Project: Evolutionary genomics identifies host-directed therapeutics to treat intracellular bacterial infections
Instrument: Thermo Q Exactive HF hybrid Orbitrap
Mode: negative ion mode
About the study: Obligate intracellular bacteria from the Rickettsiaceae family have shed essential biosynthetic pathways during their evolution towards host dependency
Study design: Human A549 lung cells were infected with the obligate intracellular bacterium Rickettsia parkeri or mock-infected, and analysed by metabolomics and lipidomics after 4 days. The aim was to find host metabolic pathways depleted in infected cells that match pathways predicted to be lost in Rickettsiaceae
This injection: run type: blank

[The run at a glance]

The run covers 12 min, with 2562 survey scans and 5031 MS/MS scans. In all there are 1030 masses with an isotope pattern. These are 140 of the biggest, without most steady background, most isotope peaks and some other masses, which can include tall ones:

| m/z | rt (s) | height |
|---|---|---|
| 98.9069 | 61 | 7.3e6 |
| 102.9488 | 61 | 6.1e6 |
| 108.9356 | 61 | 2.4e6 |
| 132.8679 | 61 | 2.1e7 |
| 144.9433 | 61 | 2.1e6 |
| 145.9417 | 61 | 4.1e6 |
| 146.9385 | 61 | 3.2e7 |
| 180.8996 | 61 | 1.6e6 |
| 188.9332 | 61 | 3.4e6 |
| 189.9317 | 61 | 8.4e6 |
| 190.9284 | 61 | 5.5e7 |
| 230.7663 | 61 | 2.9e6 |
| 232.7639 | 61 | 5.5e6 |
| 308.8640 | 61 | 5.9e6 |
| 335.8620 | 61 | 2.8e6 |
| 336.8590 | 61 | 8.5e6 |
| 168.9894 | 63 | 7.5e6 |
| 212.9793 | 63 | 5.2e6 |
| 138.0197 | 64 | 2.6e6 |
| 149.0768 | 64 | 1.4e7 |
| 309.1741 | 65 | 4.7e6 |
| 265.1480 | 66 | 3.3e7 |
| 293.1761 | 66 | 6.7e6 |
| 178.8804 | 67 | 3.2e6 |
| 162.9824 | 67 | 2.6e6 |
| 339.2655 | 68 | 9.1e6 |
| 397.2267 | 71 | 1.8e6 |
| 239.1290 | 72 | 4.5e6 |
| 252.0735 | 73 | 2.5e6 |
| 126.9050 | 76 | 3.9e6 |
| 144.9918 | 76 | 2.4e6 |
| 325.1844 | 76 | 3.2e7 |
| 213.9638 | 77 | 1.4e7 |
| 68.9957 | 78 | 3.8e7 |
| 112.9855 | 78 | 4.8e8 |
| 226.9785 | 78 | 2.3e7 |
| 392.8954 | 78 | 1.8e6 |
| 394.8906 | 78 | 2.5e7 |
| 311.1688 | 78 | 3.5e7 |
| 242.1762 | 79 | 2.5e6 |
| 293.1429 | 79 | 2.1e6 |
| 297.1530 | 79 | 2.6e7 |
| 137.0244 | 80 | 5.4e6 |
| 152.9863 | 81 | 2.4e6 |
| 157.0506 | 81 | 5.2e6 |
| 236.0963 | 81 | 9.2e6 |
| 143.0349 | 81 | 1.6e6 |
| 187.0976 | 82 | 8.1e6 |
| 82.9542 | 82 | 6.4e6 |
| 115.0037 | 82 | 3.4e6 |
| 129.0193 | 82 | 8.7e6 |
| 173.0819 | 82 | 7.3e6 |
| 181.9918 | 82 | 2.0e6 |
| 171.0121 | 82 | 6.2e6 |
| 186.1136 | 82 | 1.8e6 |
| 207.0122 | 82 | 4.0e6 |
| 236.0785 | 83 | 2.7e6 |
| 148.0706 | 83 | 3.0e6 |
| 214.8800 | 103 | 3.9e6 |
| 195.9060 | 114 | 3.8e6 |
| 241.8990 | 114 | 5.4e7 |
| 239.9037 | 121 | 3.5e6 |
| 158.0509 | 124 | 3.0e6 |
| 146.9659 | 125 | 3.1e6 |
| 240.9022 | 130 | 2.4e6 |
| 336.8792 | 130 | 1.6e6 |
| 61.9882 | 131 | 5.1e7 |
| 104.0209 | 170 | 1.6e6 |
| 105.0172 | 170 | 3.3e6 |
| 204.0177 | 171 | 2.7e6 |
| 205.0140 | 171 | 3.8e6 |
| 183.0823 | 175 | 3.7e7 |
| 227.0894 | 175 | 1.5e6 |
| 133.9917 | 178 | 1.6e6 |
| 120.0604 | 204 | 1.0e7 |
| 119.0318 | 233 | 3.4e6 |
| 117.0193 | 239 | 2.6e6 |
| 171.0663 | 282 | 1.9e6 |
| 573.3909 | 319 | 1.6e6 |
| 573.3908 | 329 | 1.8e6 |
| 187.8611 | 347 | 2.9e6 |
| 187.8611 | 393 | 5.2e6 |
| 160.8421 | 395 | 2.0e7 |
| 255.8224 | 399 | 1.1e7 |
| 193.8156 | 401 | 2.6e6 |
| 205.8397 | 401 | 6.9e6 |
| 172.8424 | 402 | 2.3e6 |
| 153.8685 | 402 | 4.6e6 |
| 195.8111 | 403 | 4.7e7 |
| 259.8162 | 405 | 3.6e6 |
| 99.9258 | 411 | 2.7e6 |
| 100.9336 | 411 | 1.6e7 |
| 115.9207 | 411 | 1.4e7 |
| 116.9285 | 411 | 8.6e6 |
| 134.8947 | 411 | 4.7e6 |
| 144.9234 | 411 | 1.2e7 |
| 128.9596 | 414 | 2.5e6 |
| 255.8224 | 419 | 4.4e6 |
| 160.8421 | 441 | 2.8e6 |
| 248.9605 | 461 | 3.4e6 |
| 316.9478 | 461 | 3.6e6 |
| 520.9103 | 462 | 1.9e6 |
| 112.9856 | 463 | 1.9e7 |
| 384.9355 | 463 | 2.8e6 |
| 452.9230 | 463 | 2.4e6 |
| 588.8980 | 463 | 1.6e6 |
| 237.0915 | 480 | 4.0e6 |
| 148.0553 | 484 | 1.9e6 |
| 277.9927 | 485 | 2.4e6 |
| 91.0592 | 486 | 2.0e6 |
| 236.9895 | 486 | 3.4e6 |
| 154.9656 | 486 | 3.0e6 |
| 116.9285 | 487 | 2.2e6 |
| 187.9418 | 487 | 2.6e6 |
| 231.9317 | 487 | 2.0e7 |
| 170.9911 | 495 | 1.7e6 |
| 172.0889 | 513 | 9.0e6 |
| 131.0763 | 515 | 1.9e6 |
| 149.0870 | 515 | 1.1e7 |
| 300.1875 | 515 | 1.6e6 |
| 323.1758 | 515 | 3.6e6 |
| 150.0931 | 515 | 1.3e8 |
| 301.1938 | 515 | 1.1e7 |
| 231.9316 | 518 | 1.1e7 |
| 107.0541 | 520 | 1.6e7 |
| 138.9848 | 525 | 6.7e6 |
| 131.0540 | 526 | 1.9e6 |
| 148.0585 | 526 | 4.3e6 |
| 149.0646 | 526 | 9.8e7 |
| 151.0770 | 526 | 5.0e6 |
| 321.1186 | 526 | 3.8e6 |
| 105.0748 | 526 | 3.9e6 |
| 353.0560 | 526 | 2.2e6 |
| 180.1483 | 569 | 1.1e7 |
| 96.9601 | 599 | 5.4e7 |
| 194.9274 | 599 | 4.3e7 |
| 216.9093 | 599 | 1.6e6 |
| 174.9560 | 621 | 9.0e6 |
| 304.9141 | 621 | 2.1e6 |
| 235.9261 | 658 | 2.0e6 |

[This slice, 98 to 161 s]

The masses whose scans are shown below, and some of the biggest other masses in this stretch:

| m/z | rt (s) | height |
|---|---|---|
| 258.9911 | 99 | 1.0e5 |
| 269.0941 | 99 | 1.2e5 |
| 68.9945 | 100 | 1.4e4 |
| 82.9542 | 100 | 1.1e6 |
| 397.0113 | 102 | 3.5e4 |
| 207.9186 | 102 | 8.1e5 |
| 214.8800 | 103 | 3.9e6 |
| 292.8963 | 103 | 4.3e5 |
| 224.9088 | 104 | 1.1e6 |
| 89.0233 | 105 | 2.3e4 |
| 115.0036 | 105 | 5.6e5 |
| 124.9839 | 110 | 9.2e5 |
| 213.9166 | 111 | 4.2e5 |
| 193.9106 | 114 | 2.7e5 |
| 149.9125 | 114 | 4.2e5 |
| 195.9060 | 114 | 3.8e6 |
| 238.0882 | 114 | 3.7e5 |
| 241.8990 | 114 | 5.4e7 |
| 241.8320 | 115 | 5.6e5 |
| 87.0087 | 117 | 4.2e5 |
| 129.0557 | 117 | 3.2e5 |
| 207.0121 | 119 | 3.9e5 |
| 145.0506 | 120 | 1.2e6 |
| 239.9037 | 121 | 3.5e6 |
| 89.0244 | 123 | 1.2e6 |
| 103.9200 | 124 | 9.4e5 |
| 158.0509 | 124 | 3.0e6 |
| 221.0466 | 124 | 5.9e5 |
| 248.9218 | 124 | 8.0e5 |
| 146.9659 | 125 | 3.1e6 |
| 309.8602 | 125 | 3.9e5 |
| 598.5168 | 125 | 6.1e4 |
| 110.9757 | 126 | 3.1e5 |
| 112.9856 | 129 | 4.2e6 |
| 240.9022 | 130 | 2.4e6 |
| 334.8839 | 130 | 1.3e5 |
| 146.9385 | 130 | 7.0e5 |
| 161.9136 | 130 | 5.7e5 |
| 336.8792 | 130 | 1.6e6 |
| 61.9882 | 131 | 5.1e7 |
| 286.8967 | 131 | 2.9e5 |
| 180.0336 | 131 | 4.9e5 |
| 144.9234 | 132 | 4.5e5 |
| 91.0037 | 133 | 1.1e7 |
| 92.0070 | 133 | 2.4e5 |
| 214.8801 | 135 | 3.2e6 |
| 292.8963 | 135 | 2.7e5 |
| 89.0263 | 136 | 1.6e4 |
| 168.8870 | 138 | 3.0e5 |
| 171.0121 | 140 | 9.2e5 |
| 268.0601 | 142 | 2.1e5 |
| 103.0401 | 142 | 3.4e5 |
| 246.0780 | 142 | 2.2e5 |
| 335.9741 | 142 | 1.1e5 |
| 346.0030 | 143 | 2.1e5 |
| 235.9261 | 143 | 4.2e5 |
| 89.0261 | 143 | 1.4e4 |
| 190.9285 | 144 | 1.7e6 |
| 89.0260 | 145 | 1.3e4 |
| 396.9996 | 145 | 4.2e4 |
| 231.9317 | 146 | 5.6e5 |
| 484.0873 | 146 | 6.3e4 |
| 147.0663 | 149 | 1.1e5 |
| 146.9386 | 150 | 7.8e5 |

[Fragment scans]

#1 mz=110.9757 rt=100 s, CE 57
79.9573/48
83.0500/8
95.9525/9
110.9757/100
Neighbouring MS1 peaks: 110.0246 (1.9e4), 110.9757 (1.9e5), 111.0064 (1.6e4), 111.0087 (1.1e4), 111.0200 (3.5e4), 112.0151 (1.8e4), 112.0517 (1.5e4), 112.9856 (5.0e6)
Probably not a sample metabolite as such: magnesium adduct ion, MgC3H3OS-.

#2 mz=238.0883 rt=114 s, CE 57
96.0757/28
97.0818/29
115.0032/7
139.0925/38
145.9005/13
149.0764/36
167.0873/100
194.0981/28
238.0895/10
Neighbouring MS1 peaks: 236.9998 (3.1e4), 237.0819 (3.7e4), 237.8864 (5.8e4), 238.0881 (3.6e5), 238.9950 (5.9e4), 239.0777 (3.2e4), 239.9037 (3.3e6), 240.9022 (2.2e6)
Neutral losses: CO2 to 194.0981. No formula scored well. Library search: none.

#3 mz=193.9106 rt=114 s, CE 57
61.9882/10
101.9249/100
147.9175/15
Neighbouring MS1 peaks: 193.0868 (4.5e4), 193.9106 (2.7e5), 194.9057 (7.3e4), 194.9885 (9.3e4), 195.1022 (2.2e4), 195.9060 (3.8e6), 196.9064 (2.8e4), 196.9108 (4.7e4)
Likely inorganic or metal-containing ion.

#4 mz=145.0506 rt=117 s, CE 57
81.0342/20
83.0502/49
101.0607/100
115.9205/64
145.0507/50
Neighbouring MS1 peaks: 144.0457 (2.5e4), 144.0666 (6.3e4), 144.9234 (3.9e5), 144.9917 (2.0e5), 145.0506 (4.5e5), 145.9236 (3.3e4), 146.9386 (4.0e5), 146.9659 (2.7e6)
The ion is C6H9O4-. Class: Fatty Acyls.
Peak formulas, by exact mass: 81.0342 C5H5O- (loss of CH2O2 + H2O); 83.0502 C5H7O- (loss of CH2O3); 101.0607 C5H9O2- (loss of CO2); 145.0507 C6H9O4- precursor

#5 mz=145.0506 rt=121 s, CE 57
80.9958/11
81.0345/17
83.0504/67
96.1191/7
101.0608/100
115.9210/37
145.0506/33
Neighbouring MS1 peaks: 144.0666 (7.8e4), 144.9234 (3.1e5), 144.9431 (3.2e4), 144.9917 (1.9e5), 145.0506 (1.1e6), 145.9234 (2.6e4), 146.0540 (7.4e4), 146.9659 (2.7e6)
The ion is C6H9O4-. Class: Fatty Acyls.
Peak formulas, by exact mass: 81.0345 C5H5O- (loss of CH2O2 + H2O); 83.0504 C5H7O- (loss of CH2O3); 101.0608 C5H9O2- (loss of CO2); 145.0506 C6H9O4- precursor

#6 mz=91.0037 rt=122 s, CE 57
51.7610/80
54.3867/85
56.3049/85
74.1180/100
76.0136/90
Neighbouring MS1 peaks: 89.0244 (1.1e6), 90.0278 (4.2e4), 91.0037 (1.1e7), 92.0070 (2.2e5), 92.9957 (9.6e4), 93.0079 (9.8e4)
Tentative composition C2H3O4-. A better scan would help confirm this. Some main peaks are unassigned, so the spectrum may be mixed.

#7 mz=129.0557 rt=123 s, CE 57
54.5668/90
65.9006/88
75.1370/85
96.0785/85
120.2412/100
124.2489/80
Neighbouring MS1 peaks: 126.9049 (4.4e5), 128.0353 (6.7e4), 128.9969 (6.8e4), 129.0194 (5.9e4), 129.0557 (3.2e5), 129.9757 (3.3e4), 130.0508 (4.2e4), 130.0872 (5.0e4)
The ion is C6H9O3-. A better scan would help confirm this. Some main peaks are unassigned, so the spectrum may be mixed.

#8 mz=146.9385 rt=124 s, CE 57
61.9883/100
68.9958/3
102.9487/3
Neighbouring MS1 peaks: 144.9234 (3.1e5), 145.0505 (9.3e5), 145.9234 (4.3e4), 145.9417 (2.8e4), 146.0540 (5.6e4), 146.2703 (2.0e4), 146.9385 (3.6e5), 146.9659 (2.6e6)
Likely inorganic or metal-containing ion. A better scan would help confirm this. The spectrum may be mixed.

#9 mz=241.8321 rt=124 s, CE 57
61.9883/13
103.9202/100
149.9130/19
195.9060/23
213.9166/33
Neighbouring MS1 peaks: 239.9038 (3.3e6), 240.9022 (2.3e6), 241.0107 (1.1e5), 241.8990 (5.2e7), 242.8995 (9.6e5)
Likely inorganic or metal-containing ion. The spectrum may be mixed.

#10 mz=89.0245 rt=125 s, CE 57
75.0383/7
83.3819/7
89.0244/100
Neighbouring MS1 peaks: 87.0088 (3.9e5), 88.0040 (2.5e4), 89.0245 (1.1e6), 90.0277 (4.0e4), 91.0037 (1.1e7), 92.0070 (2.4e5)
Tentative composition C3H5O3-. A better scan would help confirm this.

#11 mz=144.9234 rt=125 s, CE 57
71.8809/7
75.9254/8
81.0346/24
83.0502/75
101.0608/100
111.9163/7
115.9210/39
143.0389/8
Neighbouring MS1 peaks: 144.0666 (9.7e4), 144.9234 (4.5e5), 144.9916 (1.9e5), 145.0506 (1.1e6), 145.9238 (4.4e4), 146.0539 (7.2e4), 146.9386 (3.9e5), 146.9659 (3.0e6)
No formula scored well. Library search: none. The spectrum may be mixed.

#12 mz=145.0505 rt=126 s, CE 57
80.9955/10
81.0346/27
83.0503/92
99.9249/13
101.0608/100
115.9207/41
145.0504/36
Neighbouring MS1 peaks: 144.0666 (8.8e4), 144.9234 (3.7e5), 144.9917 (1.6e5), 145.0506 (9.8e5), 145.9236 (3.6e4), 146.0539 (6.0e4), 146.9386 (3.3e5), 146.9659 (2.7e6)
The ion is C6H9O4-. Class: Fatty Acyls.
Peak formulas, by exact mass: 81.0346 C5H5O- (loss of CH2O2 + H2O); 83.0503 C5H7O- (loss of CH2O3); 101.0608 C5H9O2- (loss of CO2); 145.0504 C6H9O4- precursor

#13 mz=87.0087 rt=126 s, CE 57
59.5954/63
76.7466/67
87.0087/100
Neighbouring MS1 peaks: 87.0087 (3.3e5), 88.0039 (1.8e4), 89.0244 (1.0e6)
The ion is C3H3O3-. A better scan would help confirm this. Some main peaks are unassigned, so the spectrum may be mixed.

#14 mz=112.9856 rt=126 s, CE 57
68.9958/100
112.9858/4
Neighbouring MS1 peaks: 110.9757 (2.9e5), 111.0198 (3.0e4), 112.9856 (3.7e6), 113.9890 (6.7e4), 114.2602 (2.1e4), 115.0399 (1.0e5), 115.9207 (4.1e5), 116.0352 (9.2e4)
[M-H]- of C2HF3O2; best candidate, uncertain: Trifluoroacetic acid, O=C(O)C(F)(F)F. Class: Carboxylic acids and derivatives. A better scan would help confirm this.
Peak formulas, by exact mass: 68.9958 CF3- (loss of CO2); 112.9858 C2F3O2- precursor
Chance of each structure for C2HF3O2 [M-H]-: Trifluoroacetic acid, O=C(O)C(F)(F)F, p=0.54; 2,2-difluoro-2-hydroxyacetyl fluoride, O=C(F)C(O)(F)F, p=0.08; 3,3,4-trifluorodioxetane, FC1OOC1(F)F, p=0.03; other, p=0.35

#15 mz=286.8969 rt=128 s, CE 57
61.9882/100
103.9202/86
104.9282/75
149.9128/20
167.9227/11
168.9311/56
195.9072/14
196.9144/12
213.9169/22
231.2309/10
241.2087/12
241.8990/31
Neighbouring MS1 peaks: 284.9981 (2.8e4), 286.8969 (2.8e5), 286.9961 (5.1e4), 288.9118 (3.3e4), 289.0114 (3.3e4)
Likely inorganic or metal-containing ion.

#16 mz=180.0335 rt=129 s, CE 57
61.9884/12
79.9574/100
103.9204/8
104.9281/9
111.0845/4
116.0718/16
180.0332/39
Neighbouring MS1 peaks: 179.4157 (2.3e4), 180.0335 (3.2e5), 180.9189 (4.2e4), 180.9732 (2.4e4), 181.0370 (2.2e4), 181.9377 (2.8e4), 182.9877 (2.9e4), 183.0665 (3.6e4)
The ion is C5H10NO4S-.
Peak formulas, by exact mass: 116.0718 C5H10NO2- (loss of O2S); 180.0332 C5H10NO4S- precursor

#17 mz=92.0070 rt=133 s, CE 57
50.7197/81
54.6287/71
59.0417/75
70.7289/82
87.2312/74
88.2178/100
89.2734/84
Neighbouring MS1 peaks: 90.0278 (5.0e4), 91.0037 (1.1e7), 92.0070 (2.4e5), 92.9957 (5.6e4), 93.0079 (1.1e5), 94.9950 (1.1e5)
Tentative composition C2H3O4-. What was isolated is the M+1 isotope of that ion.

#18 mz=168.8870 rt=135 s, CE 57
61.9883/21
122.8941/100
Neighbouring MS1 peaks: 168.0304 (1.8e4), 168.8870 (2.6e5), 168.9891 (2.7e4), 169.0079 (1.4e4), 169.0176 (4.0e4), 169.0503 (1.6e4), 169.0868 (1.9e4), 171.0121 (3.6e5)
Likely inorganic or metal-containing ion.

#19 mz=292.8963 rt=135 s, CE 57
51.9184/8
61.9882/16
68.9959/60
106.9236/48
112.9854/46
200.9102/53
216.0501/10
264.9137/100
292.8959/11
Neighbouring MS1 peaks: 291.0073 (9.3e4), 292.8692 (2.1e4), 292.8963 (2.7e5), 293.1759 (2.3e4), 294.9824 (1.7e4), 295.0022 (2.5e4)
Likely inorganic or metal-containing ion.

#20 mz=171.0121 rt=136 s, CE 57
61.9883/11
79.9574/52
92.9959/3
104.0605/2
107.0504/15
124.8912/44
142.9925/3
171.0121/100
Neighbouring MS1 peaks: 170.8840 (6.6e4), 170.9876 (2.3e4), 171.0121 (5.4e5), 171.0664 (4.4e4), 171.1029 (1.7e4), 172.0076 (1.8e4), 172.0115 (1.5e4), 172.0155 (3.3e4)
The ion is C7H7O3S-. Class: Benzene and substituted derivatives.
Peak formulas, by exact mass: 107.0504 C7H7O- (loss of O2S); 171.0121 C7H7O3S- precursor

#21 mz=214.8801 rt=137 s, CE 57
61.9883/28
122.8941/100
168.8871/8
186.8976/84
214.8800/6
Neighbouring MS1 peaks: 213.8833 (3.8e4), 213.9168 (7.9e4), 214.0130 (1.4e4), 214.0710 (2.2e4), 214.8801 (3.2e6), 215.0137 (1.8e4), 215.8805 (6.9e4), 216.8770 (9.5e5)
Likely inorganic or metal-containing ion.

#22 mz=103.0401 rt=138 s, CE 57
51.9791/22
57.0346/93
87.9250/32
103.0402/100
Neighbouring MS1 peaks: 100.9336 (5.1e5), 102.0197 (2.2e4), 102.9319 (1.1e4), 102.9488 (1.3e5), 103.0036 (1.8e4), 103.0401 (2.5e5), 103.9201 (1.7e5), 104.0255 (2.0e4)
The ion is C4H7O3-.
Peak formulas, by exact mass: 57.0346 C3H5O- (loss of CH2O2); 103.0402 C4H7O3- precursor

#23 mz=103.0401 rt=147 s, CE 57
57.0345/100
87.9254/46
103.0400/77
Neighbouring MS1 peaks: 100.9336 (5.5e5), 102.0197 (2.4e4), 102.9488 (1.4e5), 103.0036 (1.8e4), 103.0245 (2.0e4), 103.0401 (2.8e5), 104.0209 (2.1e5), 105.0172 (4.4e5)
The ion is C4H7O3-.
Peak formulas, by exact mass: 57.0345 C3H5O- (loss of CH2O2); 103.0400 C4H7O3- precursor

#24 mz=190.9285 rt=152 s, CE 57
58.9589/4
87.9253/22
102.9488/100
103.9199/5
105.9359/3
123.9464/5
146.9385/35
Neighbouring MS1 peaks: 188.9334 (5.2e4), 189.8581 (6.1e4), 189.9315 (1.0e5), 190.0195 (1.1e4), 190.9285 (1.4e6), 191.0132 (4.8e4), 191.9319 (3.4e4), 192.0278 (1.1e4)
Likely inorganic or metal-containing ion.

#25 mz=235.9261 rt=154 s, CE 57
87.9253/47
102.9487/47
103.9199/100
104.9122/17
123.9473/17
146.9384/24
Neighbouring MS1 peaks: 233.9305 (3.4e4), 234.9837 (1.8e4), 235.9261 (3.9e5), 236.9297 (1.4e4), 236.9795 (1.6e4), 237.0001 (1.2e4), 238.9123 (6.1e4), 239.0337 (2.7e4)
Likely inorganic or metal-containing ion.

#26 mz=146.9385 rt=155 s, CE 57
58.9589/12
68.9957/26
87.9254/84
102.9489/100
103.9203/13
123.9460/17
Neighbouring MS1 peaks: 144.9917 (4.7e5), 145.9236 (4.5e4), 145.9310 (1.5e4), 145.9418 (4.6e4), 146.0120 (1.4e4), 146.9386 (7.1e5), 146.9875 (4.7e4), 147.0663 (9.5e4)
Probably not a sample metabolite as such: iron adduct ion, FeC2H3O4-.

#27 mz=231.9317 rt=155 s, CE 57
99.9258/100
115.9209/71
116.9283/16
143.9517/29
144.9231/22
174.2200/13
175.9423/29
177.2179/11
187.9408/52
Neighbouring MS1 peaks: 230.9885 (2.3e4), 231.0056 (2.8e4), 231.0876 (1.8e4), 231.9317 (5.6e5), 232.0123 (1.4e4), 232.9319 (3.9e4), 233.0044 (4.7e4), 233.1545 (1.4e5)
Likely inorganic or metal-containing ion.

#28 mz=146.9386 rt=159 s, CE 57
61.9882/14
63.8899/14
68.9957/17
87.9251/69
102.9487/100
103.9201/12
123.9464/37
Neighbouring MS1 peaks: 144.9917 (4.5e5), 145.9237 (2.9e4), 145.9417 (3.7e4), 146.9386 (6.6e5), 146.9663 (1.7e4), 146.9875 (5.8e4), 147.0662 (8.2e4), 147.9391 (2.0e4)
Likely inorganic or metal-containing ion.

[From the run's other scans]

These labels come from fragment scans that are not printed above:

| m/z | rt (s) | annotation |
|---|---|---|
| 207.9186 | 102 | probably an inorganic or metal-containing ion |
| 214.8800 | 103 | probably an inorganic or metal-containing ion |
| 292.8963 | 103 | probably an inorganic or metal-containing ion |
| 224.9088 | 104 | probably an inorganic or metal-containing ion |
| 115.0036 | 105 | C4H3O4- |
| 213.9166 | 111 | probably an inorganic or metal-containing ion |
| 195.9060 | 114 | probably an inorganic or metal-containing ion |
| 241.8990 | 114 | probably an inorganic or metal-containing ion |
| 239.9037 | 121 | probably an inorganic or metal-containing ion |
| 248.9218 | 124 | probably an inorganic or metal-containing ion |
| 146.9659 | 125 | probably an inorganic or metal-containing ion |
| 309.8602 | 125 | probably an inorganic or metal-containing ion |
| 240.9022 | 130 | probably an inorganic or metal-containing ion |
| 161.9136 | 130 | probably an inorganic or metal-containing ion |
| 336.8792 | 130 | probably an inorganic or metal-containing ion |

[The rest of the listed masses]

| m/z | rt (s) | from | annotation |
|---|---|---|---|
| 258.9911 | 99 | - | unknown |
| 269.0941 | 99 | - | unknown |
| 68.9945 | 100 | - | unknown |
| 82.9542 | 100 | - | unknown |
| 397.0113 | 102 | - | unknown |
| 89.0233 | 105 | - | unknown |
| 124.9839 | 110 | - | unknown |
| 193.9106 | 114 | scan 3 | probably an inorganic or metal-containing ion |
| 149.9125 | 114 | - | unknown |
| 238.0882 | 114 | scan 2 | unknown |
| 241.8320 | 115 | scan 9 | probably an inorganic or metal-containing ion |
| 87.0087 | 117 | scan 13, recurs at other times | probably C3H3O3- (the spectrum may be mixed) (perhaps background, or a peak's tail) |
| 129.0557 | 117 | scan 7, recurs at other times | probably C6H9O3- (the spectrum may be mixed) (perhaps background, or a peak's tail) |
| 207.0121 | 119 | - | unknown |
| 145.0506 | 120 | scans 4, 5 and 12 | C6H9O4- |
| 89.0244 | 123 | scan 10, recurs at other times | tentatively C3H5O3- (perhaps background, or a peak's tail) |
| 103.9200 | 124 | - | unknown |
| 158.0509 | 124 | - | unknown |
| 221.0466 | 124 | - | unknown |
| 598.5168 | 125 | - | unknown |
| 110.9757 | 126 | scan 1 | probably a magnesium adduct ion |
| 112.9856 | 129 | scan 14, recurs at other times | tentatively Trifluoroacetic acid, C2HF3O2 [M-H]-, usually a lab contaminant (perhaps background, or a peak's tail) |
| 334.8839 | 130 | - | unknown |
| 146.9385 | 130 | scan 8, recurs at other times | probably an inorganic or metal-containing ion (perhaps background, or a peak's tail) |
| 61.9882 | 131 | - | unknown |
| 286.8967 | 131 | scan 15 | probably an inorganic or metal-containing ion |
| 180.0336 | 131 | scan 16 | C5H10NO4S- |
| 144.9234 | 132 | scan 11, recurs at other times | unknown (perhaps background, or a peak's tail) |
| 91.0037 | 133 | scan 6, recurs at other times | tentatively C2H3O4- (the spectrum may be mixed) (perhaps background, or a peak's tail) |
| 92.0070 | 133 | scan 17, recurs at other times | perhaps an isotope peak of C2H3O4- (perhaps background, or a peak's tail) |
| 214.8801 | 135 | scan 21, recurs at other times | probably an inorganic or metal-containing ion (perhaps background, or a peak's tail) |
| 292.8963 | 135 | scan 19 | probably an inorganic or metal-containing ion |
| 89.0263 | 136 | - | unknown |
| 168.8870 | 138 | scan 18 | probably an inorganic or metal-containing ion |
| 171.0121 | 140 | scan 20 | C7H7O3S- |
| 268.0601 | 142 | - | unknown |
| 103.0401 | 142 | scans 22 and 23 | C4H7O3- |
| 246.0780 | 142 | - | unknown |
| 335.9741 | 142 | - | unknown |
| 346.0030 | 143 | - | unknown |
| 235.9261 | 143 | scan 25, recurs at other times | probably an inorganic or metal-containing ion (perhaps background, or a peak's tail) |
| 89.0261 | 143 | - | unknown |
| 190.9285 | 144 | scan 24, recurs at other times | probably an inorganic or metal-containing ion (perhaps background, or a peak's tail) |
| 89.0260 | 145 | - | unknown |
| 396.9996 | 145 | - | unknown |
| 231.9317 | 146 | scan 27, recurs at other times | probably an inorganic or metal-containing ion (perhaps background, or a peak's tail) |
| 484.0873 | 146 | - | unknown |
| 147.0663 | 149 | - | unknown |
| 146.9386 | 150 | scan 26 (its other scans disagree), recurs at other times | probably an iron adduct ion (perhaps background, or a peak's tail) |